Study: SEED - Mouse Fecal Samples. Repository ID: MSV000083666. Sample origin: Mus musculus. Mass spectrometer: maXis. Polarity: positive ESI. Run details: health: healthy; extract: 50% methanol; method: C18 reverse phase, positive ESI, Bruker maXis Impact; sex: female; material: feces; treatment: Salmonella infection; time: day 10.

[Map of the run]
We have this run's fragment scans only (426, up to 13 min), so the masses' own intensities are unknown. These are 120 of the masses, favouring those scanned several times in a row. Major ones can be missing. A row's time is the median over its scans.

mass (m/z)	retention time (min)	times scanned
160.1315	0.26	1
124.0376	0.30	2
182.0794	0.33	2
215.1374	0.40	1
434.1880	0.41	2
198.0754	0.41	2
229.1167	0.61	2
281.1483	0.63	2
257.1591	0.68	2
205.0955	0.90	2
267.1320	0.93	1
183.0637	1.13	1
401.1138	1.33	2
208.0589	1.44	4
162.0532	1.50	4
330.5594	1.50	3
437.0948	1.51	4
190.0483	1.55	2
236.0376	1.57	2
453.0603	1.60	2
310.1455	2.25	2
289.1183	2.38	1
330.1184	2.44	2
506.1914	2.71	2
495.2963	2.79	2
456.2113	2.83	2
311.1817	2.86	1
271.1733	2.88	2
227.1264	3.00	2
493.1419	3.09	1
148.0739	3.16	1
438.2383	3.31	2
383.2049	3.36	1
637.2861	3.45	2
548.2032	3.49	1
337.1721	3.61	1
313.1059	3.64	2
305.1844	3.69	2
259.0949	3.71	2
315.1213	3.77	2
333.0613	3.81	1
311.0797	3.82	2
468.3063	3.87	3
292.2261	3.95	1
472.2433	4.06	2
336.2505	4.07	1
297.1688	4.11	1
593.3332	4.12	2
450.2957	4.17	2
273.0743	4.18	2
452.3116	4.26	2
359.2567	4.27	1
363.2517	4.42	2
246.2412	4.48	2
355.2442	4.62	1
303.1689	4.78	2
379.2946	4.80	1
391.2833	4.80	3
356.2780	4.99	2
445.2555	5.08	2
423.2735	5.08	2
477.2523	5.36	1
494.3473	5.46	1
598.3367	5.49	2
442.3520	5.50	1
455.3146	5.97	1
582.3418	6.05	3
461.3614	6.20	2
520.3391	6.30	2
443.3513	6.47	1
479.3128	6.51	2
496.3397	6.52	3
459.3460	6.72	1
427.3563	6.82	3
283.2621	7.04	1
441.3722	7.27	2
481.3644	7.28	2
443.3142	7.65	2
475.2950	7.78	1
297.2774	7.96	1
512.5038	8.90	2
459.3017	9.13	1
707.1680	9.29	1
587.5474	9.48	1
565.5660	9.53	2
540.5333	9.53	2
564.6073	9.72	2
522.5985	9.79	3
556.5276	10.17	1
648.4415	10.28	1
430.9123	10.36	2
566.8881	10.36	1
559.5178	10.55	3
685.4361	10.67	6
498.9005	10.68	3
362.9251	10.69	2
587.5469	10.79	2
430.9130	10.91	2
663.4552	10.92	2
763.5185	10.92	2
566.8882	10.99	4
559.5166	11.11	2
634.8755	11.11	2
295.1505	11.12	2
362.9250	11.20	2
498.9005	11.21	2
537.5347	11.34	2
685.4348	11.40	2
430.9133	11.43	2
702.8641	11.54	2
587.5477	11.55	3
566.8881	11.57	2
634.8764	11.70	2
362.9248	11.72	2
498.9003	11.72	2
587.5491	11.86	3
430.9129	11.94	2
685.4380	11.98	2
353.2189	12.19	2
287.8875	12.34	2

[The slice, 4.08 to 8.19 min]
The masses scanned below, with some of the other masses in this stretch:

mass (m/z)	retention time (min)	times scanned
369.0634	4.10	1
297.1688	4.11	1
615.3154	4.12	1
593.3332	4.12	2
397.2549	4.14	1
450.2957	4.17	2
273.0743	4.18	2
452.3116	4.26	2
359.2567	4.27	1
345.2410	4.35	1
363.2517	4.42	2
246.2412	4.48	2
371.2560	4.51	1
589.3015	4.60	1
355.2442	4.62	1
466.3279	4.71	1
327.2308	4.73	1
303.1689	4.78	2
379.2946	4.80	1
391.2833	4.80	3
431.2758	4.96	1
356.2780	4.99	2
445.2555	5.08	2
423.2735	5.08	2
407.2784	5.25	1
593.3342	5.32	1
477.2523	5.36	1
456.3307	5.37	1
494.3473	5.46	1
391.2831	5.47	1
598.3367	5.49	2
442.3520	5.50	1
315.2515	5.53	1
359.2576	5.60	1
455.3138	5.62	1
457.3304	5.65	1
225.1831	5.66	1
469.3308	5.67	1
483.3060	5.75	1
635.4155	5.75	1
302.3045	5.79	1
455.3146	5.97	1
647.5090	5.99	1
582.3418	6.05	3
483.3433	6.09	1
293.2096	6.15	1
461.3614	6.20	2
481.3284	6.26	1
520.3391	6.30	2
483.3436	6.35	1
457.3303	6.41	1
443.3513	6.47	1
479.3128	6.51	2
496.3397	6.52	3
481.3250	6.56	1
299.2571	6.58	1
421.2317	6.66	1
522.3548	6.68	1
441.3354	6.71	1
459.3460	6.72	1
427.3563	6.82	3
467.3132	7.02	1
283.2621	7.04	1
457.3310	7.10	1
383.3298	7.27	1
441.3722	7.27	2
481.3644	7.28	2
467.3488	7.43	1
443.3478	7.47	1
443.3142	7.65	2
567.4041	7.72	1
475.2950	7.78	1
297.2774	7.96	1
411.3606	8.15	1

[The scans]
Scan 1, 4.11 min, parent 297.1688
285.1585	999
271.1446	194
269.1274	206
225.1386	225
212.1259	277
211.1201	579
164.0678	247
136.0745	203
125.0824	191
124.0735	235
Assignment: No confident formula. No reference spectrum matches.

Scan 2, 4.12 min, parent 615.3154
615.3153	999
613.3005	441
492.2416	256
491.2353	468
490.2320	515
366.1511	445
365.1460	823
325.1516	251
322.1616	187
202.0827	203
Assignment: [M+Na]+ of C33H44N4O6; best candidate, uncertain: Urobilinogen, CCC1=C(C)C(Cc2[nH]c(Cc3[nH]c(CC4NC(=O)C(C)=C4CC)c(C)c3CCC(=O)O)c(CCC(=O)O)c2C)NC1=O. Class: Tetrapyrroles and derivatives.
Possible structures for C33H44N4O6 [M+Na]+ (probability):
- Urobilinogen, CCC1=C(C)C(Cc2[nH]c(Cc3[nH]c(CC4NC(=O)C(C)=C4CC)c(C)c3CCC(=O)O)c(CCC(=O)O)c2C)NC1=O (61%)
- CCC1=C(C)C(Cc2[nH]c(Cc3[nH]c(CC4NC(=O)C(CC)=C4C)c(C)c3CCC(=O)O)c(CCC(=O)O)c2C)NC1=O (5%)
- something else (34%)

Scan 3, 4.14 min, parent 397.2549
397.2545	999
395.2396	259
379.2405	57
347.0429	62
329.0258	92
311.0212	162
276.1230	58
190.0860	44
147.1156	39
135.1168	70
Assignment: Neutral losses: H2O to 379.2405. Low-mass fragments fit 147.1156 C11H15+, 135.1168 C10H15+. No confident formula. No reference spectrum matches.

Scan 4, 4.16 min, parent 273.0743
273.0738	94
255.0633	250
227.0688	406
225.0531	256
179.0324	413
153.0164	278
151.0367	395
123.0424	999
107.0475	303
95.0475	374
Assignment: [M+H]+ of C15H12O5; best candidate, uncertain: BIDD:ER0071, O=C1c2c(O)cc(O)cc2OCC1c1ccc(O)cc1. Class: Isoflavonoids.
Peak formulas, by exact mass:
- 273.0738 C15H13O5+ precursor
- 255.0633 C15H11O4+ (loss of H2O)
- 227.0688 C14H11O3+ (loss of CH2O2)
- 225.0531 C14H9O3+ (loss of CH4O2)
- 179.0324 C9H7O4+ (loss of C6H6O)
- 153.0164 C7H5O4+ (loss of C8H8O)
- 151.0367 C8H7O3+ (loss of C7H6O2)
- 123.0424 C7H7O2+ (loss of C8H6O3)
- 107.0475 C7H7O+ (loss of C8H6O4)
- 95.0475 C6H7O+ (loss of C9H6O4)
Possible structures for C15H12O5 [M+H]+ (probability):
- BIDD:ER0071, O=C1c2c(O)cc(O)cc2OCC1c1ccc(O)cc1 (51%)
- 6-Hydroxydihydrodaidzein, O=C1c2cc(O)c(O)cc2OCC1c1ccc(O)cc1 (18%)
- 8-Hydroxydihydrodaidzein, O=C1c2ccc(O)c(O)c2OCC1c1ccc(O)cc1 (5%)
- 7,8-dihydroxy-3-(4-hydroxyphenyl)-3,4-dihydrochromen-2-one, O=C1Oc2c(ccc(O)c2O)CC1c1ccc(O)cc1 (4%)
- something else (22%)

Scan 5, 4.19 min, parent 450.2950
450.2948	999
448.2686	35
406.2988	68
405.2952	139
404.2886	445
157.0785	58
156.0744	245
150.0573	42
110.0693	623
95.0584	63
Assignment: C24H40N3O5+; most likely C24H39N3O5 as [M+H]+. No structure assigned. Class: Carboxylic acids and derivatives.
Peak formulas, by exact mass:
- 450.2948 C24H40N3O5+ precursor
- 404.2886 C23H38N3O3+ (loss of CH2O2)
- 156.0744 C6H10N3O2+
- 110.0693 C5H8N3+
- 95.0584 C5H7N2+

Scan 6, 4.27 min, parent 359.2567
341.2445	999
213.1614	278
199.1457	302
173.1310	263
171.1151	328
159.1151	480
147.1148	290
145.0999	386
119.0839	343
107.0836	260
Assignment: Ion formula C23H35O3+; adduct and structure open. Class: Steroids and steroid derivatives.
Peak formulas, by exact mass:
- 341.2445 C23H33O2+ (loss of H2O)
- 213.1614 C16H21+ (loss of C7H14O3)
- 199.1457 C15H19+ (loss of C8H16O3)
- 173.1310 C13H17+ (loss of C10H18O3)
- 171.1151 C13H15+ (loss of C10H20O3)
- 159.1151 C12H15+
- 147.1148 C11H15+
- 145.0999 C11H13+
- 119.0839 C9H11+
- 107.0836 C8H11+

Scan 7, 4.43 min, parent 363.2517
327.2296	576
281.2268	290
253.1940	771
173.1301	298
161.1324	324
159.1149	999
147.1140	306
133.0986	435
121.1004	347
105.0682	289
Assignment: C22H35O4+; most likely C22H34O4 as [M+H]+. No structure assigned. Class: Steroids and steroid derivatives.
Peak formulas, by exact mass:
- 327.2296 C22H31O2+ (loss of 2 H2O)
- 253.1940 C19H25+
- 173.1301 C13H17+ (loss of C9H18O4)
- 161.1324 C12H17+
- 159.1149 C12H15+
- 147.1140 C11H15+
- 133.0986 C10H13+
- 121.1004 C9H13+
- 105.0682 C8H9+
Possible structures (probability):
- Dinorhyocholic acid, CC(C(=O)O)C1CCC2C3C(O)C(O)C4CC(O)CCC4(C)C3CCC12C as [M+H-H2O]+ (12%)
- CC1C(=O)OC2CC3C4CCC5CC(O)C(O)CC5(C)C4CCC3(C)C21 as [M+H]+ (9%)
- CC(C(=O)O)C1CCC2C3CCC4CC(O)CCC4(C)C3C(=O)CC12C as [M+H]+ (8%)
- Dinoravicholic acid, CC(C(=O)O)C1C(O)CC2C3C(O)CC4CC(O)CCC4(C)C3CCC21C as [M+H-H2O]+ (7%)
- something else (64%)

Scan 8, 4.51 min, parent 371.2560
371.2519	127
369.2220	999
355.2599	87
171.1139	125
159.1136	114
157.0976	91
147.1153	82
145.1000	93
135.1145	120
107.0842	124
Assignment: Ion formula C24H35O3+; adduct and structure open. Some main peaks are unassigned, so the spectrum may be mixed.

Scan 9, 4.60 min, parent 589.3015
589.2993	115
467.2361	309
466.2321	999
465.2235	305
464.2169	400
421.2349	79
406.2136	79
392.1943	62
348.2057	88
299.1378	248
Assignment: C33H41N4O6+; most likely C33H40N4O6 as [M+H]+. No structure assigned. Class: Tetrapyrroles and derivatives.
Peak formulas, by exact mass:
- 589.2993 C33H41N4O6+ precursor
- 465.2235 C28H33O6+ (loss of C5H8N4)
Possible structures for C33H40N4O6 [M+H]+ (probability):
- CC=C1C(=CC2=NC(=Cc3[nH]c(CC4NC(=O)C(CC)=C4C)c(C)c3CCC(=O)O)C(CCC(=O)O)=C2C)NC(=O)C1C (in silico) (13%)
- something else (87%)

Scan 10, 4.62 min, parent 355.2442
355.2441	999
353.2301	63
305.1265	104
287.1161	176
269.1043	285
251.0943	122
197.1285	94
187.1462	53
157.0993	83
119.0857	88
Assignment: Tentative composition C20H35O5+. A better scan would help confirm this.

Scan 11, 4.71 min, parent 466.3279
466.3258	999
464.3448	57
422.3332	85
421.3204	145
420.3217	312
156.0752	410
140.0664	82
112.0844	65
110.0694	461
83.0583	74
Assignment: C25H44N3O5+; most likely C25H43N3O5 as [M+H]+. No structure assigned. Class: Carboxylic acids and derivatives. A better scan would help confirm this.
Peak formulas, by exact mass:
- 466.3258 C25H44N3O5+ precursor
- 422.3332 C24H44N3O3+ (loss of CO2)
- 420.3217 C24H42N3O3+ (loss of CH2O2)
- 156.0752 C6H10N3O2+
- 112.0844 C5H10N3+
- 110.0694 C5H8N3+
- 83.0583 C4H7N2+
Possible structures for C25H43N3O5 [M+H]+ (probability):
- O=C(O)CCCCCCCCCCCCCCCCCC(=O)NC(Cc1cnc[nH]1)C(=O)O (in silico) (16%)
- something else (84%)

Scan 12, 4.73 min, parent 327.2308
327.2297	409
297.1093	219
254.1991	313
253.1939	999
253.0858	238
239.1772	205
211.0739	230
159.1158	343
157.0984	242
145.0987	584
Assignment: Ion formula C22H31O2+; adduct and structure open.
Peak formulas, by exact mass:
- 327.2297 C22H31O2+ precursor
- 253.1939 C19H25+ (loss of C3H6O2)
- 239.1772 C18H23+ (loss of C4H8O2)
- 159.1158 C12H15+ (loss of C10H16O2)
- 157.0984 C12H13+ (loss of C10H18O2)
- 145.0987 C11H13+ (loss of C11H18O2)

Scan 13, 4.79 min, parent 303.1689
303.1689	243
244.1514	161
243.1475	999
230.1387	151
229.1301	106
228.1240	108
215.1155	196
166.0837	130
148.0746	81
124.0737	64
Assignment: [M+H]+ of C17H22N2O3; a weak lead is CCC1=C(C)C(=O)NC1=Cc1[nH]c(C)c(CCC(=O)O)c1C or something close to it. Class: Tetrapyrroles and derivatives.
Peak formulas, by exact mass:
- 303.1689 C17H23N2O3+ precursor
- 243.1475 C15H19N2O+ (loss of C2H4O2)
- 229.1301 C14H17N2O+ (loss of C3H6O2)
- 215.1155 C13H15N2O+ (loss of C4H8O2)
- 166.0837 C9H12NO2+ (loss of C8H11NO)
- 148.0746 C9H10NO+ (loss of C8H13NO2)
- 124.0737 C7H10NO+ (loss of C10H13NO2)
Possible structures for C17H22N2O3 [M+H]+ (probability):
- CCC1=C(C)C(=O)NC1=Cc1[nH]c(C)c(CCC(=O)O)c1C (20%)
- CCC1=C(CC)C(=Cc2[nH]cc(CCC(=O)O)c2C)NC1=O (4%)
- CCC1=C(C)C(=O)NC1=Cc1cc(C)c(CCCC(=O)O)[nH]1 (3%)
- something else (73%)

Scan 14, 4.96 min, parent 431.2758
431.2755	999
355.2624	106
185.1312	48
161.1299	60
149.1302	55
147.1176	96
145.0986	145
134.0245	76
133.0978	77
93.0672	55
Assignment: Ion formula C24H40NaO5+; adduct and structure open. A better scan would help confirm this.
Peak formulas, by exact mass:
- 431.2755 C24H40NaO5+ precursor
- 355.2624 C24H35O2+
- 185.1312 C14H17+
- 149.1302 C11H17+

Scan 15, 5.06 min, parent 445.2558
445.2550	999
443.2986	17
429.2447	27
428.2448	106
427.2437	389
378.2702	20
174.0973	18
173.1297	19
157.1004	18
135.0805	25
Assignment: C24H38NaO6+; most likely C24H38O6 as [M+Na]+. No structure assigned.
Peak formulas, by exact mass:
- 445.2550 C24H38NaO6+ precursor
- 427.2437 C24H36NaO5+ (loss of H2O)
- 157.1004 C12H13+
- 135.0805 C9H11O+

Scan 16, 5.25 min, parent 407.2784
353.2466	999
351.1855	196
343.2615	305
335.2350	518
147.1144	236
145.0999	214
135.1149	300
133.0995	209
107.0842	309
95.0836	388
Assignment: C24H39O5+; most likely C24H38O5 as [M+H]+. No structure assigned. Class: Steroids and steroid derivatives.
Peak formulas, by exact mass:
- 353.2466 C24H33O2+ (loss of 3 H2O)
- 343.2615 C23H35O2+ (loss of CH2O2 + H2O)
- 335.2350 C24H31O+
- 147.1144 C11H15+
- 145.0999 C11H13+
- 135.1149 C10H15+
- 133.0995 C10H13+
- 107.0842 C8H11+
- 95.0836 C7H11+
Possible structures for C24H38O5 [M+H]+ (probability):
- CC(CCC(=O)O)C1CCC2C3C(=O)C(O)C4CC(O)CCC4(C)C3CCC12C (14%)
- 3alpha,12beta-Dihydroxy-11-oxo-5beta-cholan-24-oic Acid, CC(CCC(=O)O)C1CCC2C3CCC4CC(O)CCC4(C)C3C(=O)C(O)C12C (6%)
- 7-Ketodeoxycholic acid, CC(CCC(=O)O)C1CCC2C3C(=O)CC4CC(O)CCC4(C)C3CC(O)C12C (4%)
- CC(CCC(=O)O)C1CCC2C3CCC4CC(O)CCC4(C)C3CC(=O)OC12C (4%)
- something else (72%)

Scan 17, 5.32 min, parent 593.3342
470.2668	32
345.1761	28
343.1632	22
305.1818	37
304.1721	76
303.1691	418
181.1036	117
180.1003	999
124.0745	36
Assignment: [M+H]+ of C33H44N4O6; best candidate, uncertain: Urobilinogen, CCC1=C(C)C(Cc2[nH]c(Cc3[nH]c(CC4NC(=O)C(C)=C4CC)c(C)c3CCC(=O)O)c(CCC(=O)O)c2C)NC1=O. Class: Tetrapyrroles and derivatives.
Peak formulas, by exact mass:
- 180.1003 C10H14NO2+
Possible structures for C33H44N4O6 [M+H]+ (probability):
- Urobilinogen, CCC1=C(C)C(Cc2[nH]c(Cc3[nH]c(CC4NC(=O)C(C)=C4CC)c(C)c3CCC(=O)O)c(CCC(=O)O)c2C)NC1=O (65%)
- CCC1=C(C)C(Cc2[nH]c(Cc3[nH]c(CC4NC(=O)C(CC)=C4C)c(C)c3CCC(=O)O)c(CCC(=O)O)c2C)NC1=O (6%)
- something else (29%)

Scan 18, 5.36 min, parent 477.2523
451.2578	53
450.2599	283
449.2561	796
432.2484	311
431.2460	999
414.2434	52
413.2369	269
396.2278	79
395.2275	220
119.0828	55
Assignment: Neutral losses: CO to 449.2561, CH2O2 to 431.2460, CH2O2 + H2O to 413.2369. No confident formula. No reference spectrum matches.

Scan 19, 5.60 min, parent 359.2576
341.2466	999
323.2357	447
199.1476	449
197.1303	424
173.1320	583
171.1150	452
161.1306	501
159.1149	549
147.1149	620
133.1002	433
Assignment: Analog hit: 3a,4b,7a-trihydroxy-5b-cholanoic acid | CC(CCC(=O)O)C1CCC2C3C(O)CC4C(O)C(O)CCC4(C)C3CCC12C | [M+H-2H2O]+ | delta -14.0157 | -CH2. (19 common, 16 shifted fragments) Ion formula C23H35O3+. The scaffold is a hypothesis.
Peak formulas, by exact mass:
- 341.2466 C23H33O2+ (loss of H2O)
- 323.2357 C23H31O+ (loss of 2 H2O)
- 199.1476 C15H19+ (loss of C8H16O3)
- 197.1303 C15H17+ (loss of C8H18O3)
- 173.1320 C13H17+ (loss of C10H18O3)
- 171.1150 C13H15+ (loss of C10H20O3)
- 161.1306 C12H17+ (loss of C11H18O3)
- 159.1149 C12H15+
- 147.1149 C11H15+
- 133.1002 C10H13+

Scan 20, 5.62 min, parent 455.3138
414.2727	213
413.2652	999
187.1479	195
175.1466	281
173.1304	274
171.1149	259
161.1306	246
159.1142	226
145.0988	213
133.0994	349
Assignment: Ion formula C29H43O4+; adduct and structure open. A better scan would help confirm this.
Peak formulas, by exact mass:
- 413.2652 C26H37O4+ (loss of C3H6)
- 187.1479 C14H19+
- 175.1466 C13H19+
- 173.1304 C13H17+
- 171.1149 C13H15+
- 161.1306 C12H17+
- 159.1142 C12H15+
- 145.0988 C11H13+
- 133.0994 C10H13+

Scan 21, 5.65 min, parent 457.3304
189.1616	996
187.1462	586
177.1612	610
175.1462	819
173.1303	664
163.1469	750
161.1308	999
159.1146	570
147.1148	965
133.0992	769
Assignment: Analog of 3-Hydroxy-11-ursen-28,13-olide (CC1CCC23CCC4(C)C5(C)CCC6C(C)(C)C(O)CCC6(C)C5C=CC4(OC2=O)C3C1C); mass difference +1.9793, +O -CH2. 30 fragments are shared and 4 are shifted. That gives C29H44O4 ([M+H]+). Treat the relationship as a lead only.
Peak formulas, by exact mass:
- 189.1616 C14H21+
- 187.1462 C14H19+
- 177.1612 C13H21+
- 175.1462 C13H19+
- 173.1303 C13H17+
- 163.1469 C12H19+
- 161.1308 C12H17+
- 159.1146 C12H15+
- 147.1148 C11H15+
- 133.0992 C10H13+

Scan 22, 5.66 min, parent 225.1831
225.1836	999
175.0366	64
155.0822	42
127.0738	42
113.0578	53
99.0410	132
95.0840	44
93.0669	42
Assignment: Ion formula C14H25O2+; adduct and structure open. A better scan would help confirm this.

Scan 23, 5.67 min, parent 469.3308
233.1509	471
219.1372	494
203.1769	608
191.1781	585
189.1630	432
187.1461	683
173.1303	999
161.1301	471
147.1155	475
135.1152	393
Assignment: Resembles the [M+H-H2O]+ spectrum of 3-O-acetyl-11-hydroxy-beta-boswellic acid (CC(=O)OC1CCC2(C)C(CCC3(C)C2C(O)C=C2C4C(C)C(C)CCC4(C)CCC23C)C1(C)C(=O)O, m/z 497.3625); the precursor differs by -C2H4. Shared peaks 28, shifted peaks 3. Ion formula C30H45O4+. The scaffold is a hypothesis.
Peak formulas, by exact mass:
- 233.1509 C15H21O2+
- 219.1372 C14H19O2+
- 203.1769 C15H23+
- 191.1781 C14H23+
- 189.1630 C14H21+
- 187.1461 C14H19+
- 173.1303 C13H17+
- 161.1301 C12H17+
- 147.1155 C11H15+
- 135.1152 C10H15+

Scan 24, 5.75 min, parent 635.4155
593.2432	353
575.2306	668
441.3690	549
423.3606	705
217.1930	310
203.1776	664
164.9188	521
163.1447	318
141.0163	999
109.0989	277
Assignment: C36H59O9+; most likely C36H58O9 as [M+H]+. No structure assigned.
Peak formulas, by exact mass:
- 441.3690 C30H49O2+ (loss of C6H10O7)
- 423.3606 C30H47O+
- 217.1930 C16H25+
- 203.1776 C15H23+
- 163.1447 C12H19+
- 141.0163 C6H5O4+
- 109.0989 C8H13+
Possible structures for C36H58O9 [M+H]+ (probability):
- soyasapogenol B 3-O-beta-glucuronide, CC1(C)CC(O)C2(C)CCC3(C)C(=CCC4C5(C)CCC(OC6OC(C(=O)O)C(O)C(O)C6O)C(C)(CO)C5CCC43C)C2C1 (17%)
- something else (83%)

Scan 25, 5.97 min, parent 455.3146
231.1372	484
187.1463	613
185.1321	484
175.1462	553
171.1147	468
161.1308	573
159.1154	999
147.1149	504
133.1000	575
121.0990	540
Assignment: Ion formula C29H43O4+; adduct and structure open.
Peak formulas, by exact mass:
- 231.1372 C15H19O2+
- 187.1463 C14H19+
- 185.1321 C14H17+
- 175.1462 C13H19+
- 171.1147 C13H15+
- 161.1308 C12H17+
- 159.1154 C12H15+
- 147.1149 C11H15+
- 133.1000 C10H13+
- 121.0990 C9H13+

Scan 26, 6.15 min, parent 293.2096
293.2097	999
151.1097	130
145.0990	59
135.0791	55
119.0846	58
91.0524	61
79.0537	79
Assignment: Tentative composition C18H29O3+.
Peak formulas, by exact mass:
- 293.2097 C18H29O3+ precursor
- 151.1097 C10H15O+ (loss of C8H14O2)
- 145.0990 C11H13+ (loss of C7H16O3)
- 135.0791 C9H11O+ (loss of C9H18O2)
- 119.0846 C9H11+ (loss of C9H18O3)
- 91.0524 C7H7+
- 79.0537 C6H7+
Possible structures for C18H28O3 [M+H]+ (probability):
- Mueggelone, CCC=CCC1OC1C=CC1CCCCCCCC(=O)O1 (22%)
- something else (78%)

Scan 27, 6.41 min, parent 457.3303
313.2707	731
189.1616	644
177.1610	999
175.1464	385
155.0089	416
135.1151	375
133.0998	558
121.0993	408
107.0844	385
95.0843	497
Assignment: Ion formula C29H45O4+; adduct and structure open.
Peak formulas, by exact mass:
- 313.2707 C19H37O3+ (loss of C10H8O)
- 189.1616 C14H21+
- 177.1610 C13H21+
- 175.1464 C13H19+
- 135.1151 C10H15+
- 133.0998 C10H13+
- 121.0993 C9H13+
- 107.0844 C8H11+
- 95.0843 C7H11+
Possible structures for C29H44O4 [M+H]+ (probability):
- 30-Norhederagenin, C=C1CCC2(C(=O)O)CCC3(C)C(=CCC4C5(C)CCC(O)C(C)(CO)C5CCC43C)C2C1 (9%)
- CC(C)=CCCC1=C2C(CC3(C)C2CC(O)C2C4(C)CCC(O)C(C)C4CCC23C)OC1=O (8%)
- something else (83%)

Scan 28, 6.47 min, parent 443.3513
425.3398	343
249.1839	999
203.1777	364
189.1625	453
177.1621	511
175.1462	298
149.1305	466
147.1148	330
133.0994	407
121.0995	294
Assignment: Level 3: related to the [M+H]+ ion of Soyaspongenol C, CC1(C)C=CC2(C)CCC3(C)C(=CCC4C5(C)CCC(O)C(C)(CO)C5CCC43C)C2C1, with +O -CH2 (+1.9793 Da). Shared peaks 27, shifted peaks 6. Likely C29H46O3, observed as [M+H]+. Treat the relationship as a lead only.
Peak formulas, by exact mass:
- 425.3398 C29H45O2+ (loss of H2O)
- 249.1839 C16H25O2+ (loss of C13H22O)
- 203.1777 C15H23+
- 189.1625 C14H21+
- 177.1621 C13H21+
- 175.1462 C13H19+
- 149.1305 C11H17+
- 147.1148 C11H15+
- 133.0994 C10H13+
- 121.0995 C9H13+

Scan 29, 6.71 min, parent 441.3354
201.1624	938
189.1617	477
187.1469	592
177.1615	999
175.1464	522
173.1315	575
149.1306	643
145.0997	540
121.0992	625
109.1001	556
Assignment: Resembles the [M+H-2H2O]+ spectrum of Obeticholic acid (CCC1C(O)C2C3CCC(C(C)CCC(=O)O)C3(C)CCC2C2(C)CCC(O)CC12, m/z 385.3101); the precursor differs by +C3H4O. 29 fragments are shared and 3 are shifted. That gives C29H45O3+. Treat the relationship as a lead only.
Peak formulas, by exact mass:
- 201.1624 C15H21+
- 189.1617 C14H21+
- 187.1469 C14H19+
- 177.1615 C13H21+
- 175.1464 C13H19+
- 173.1315 C13H17+
- 149.1306 C11H17+
- 145.0997 C11H13+
- 121.0992 C9H13+
- 109.1001 C8H13+

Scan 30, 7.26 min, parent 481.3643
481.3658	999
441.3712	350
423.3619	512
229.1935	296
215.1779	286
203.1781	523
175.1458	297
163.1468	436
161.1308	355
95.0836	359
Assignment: The ion is best explained as C32H49O3+.
Peak formulas, by exact mass:
- 481.3658 C32H49O3+ precursor
- 423.3619 C30H47O+ (loss of C2H2O2)
- 229.1935 C17H25+
- 215.1779 C16H23+
- 203.1781 C15H23+
- 175.1458 C13H19+
- 163.1468 C12H19+
- 161.1308 C12H17+
- 95.0836 C7H11+

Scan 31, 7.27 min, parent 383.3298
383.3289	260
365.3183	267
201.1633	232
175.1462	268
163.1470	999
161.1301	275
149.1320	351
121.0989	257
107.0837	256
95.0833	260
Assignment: Ion formula C27H43O+; adduct and structure open. Class: Steroids and steroid derivatives.
Peak formulas, by exact mass:
- 383.3289 C27H43O+ precursor
- 365.3183 C27H41+ (loss of H2O)
- 201.1633 C15H21+ (loss of C12H22O)
- 175.1462 C13H19+
- 163.1470 C12H19+
- 161.1301 C12H17+
- 149.1320 C11H17+
- 121.0989 C9H13+
- 107.0837 C8H11+
- 95.0833 C7H11+

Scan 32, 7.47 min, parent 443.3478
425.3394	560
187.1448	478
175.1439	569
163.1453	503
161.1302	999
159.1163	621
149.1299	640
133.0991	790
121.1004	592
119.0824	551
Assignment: Ion formula C29H47O3+; adduct and structure open.
Peak formulas, by exact mass:
- 425.3394 C29H45O2+ (loss of H2O)
- 187.1448 C14H19+
- 163.1453 C12H19+
- 161.1302 C12H17+
- 159.1163 C12H15+
- 149.1299 C11H17+
- 133.0991 C10H13+
- 121.1004 C9H13+

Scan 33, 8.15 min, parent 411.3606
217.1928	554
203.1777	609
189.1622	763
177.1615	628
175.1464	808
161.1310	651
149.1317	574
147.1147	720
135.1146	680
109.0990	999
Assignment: C29H47O+; most likely C29H46O as [M+H]+. No structure assigned. Class: Prenol lipids.
Peak formulas, by exact mass:
- 217.1928 C16H25+ (loss of C13H22O)
- 203.1777 C15H23+
- 189.1622 C14H21+
- 177.1615 C13H21+
- 175.1464 C13H19+
- 161.1310 C12H17+
- 149.1317 C11H17+
- 147.1147 C11H15+
- 135.1146 C10H15+
- 109.0990 C8H13+
Possible structures for C29H46O [M+H]+ (probability):
- CC1(C)CCC2CCC3(C)C(=CCC4C5(C)CCC(=O)C(C)(C)C5CCC43C)C2C1 (29%)
- CC1CCC2(C)CCC3(C)C(=CCC4C5(C)CCC(=O)C(C)C5CCC43C)C2C1C (3%)
- something else (68%)

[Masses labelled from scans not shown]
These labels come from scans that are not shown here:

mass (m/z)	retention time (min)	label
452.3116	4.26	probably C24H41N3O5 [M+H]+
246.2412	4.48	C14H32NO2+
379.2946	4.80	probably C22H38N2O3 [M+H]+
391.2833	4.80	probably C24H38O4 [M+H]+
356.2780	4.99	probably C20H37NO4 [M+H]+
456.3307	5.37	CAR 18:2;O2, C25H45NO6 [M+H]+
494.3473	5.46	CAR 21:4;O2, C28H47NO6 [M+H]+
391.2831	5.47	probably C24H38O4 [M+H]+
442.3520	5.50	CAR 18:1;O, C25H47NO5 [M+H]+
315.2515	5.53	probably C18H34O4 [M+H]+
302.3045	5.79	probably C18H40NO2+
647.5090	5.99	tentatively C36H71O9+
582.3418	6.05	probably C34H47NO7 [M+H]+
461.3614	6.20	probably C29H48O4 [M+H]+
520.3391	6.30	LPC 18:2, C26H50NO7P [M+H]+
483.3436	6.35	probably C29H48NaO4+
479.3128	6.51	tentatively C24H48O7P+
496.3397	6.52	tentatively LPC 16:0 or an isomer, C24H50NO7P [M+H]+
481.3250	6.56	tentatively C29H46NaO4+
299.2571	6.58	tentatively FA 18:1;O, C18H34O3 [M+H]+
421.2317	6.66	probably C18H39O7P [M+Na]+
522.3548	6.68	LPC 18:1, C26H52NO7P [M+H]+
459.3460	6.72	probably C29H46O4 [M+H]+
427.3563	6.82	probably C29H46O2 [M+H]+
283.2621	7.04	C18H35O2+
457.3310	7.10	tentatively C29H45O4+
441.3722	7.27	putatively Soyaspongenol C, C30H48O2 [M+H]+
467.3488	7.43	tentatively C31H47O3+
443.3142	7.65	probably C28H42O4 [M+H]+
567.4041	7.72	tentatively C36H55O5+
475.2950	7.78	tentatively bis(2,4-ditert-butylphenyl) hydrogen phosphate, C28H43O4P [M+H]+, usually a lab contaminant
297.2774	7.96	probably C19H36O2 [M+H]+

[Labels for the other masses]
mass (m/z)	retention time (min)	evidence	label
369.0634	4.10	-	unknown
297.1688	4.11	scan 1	unknown
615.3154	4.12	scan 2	tentatively Urobilinogen, C33H44N4O6 [M+Na]+
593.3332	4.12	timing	probably [M+H]+ of the molecule that gives 615.3154 (tentatively Urobilinogen)
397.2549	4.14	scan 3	unknown
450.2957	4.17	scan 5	probably C24H39N3O5 [M+H]+
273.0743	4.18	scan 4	tentatively BIDD:ER0071, C15H12O5 [M+H]+
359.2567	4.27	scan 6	C23H35O3+
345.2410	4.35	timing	probably [M+H-H2O]+ of the molecule that gives 363.2517 (C22H34O4)
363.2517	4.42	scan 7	probably C22H34O4 [M+H]+
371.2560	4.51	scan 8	probably C24H35O3+ (the spectrum may be mixed)
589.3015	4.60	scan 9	probably C33H40N4O6 [M+H]+
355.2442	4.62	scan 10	tentatively C20H35O5+
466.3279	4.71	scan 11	probably C25H43N3O5 [M+H]+
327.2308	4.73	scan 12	C22H31O2+
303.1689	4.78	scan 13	tentatively CCC1=C(C)C(=O)NC1=Cc1[nH]c(C)c(CCC(=O)O)c1C or an isomer, C17H22N2O3 [M+H]+
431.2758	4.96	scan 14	probably C24H40NaO5+
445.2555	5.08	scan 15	probably C24H38O6 [M+Na]+
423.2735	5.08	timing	probably [M+H]+ of the molecule that gives 445.2555 (C24H38O6)
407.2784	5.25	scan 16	probably C24H38O5 [M+H]+
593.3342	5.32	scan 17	tentatively Urobilinogen, C33H44N4O6 [M+H]+
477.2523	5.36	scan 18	unknown
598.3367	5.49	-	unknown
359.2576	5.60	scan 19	C23H35O3+
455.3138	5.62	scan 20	probably C29H43O4+
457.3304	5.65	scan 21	probably C29H44O4 [M+H]+
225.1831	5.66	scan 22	probably C14H25O2+
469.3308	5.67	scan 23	C30H45O4+
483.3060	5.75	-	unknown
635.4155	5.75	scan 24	probably C36H58O9 [M+H]+
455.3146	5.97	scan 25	C29H43O4+
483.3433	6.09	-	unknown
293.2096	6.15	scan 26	tentatively C18H29O3+
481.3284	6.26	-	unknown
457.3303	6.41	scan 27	C29H45O4+
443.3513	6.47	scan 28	probably C29H46O3 [M+H]+
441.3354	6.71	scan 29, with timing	probably [M+H-H2O]+ of the molecule that gives 459.3460 (C29H46O4)
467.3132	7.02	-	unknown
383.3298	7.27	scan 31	C27H43O+
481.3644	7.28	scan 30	C32H49O3+
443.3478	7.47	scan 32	C29H47O3+
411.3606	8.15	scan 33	probably C29H46O [M+H]+

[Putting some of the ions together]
- At 4.12 min, 2 masses probably come from one molecule, tentatively Urobilinogen (C33H44N4O6): 615.3154 [M+Na]+ and 593.3332 [M+H]+.
- At 4.42 min, 2 masses probably come from one molecule, C22H34O4: 363.2517 [M+H]+ and 345.2410 [M+H-H2O]+.
- At 5.08 min, 2 masses probably come from one molecule, C24H38O6: 445.2555 [M+Na]+ and 423.2735 [M+H]+.
- At 6.72 min, 2 masses probably come from one molecule, C29H46O4: 459.3460 [M+H]+ and 441.3354 [M+H-H2O]+.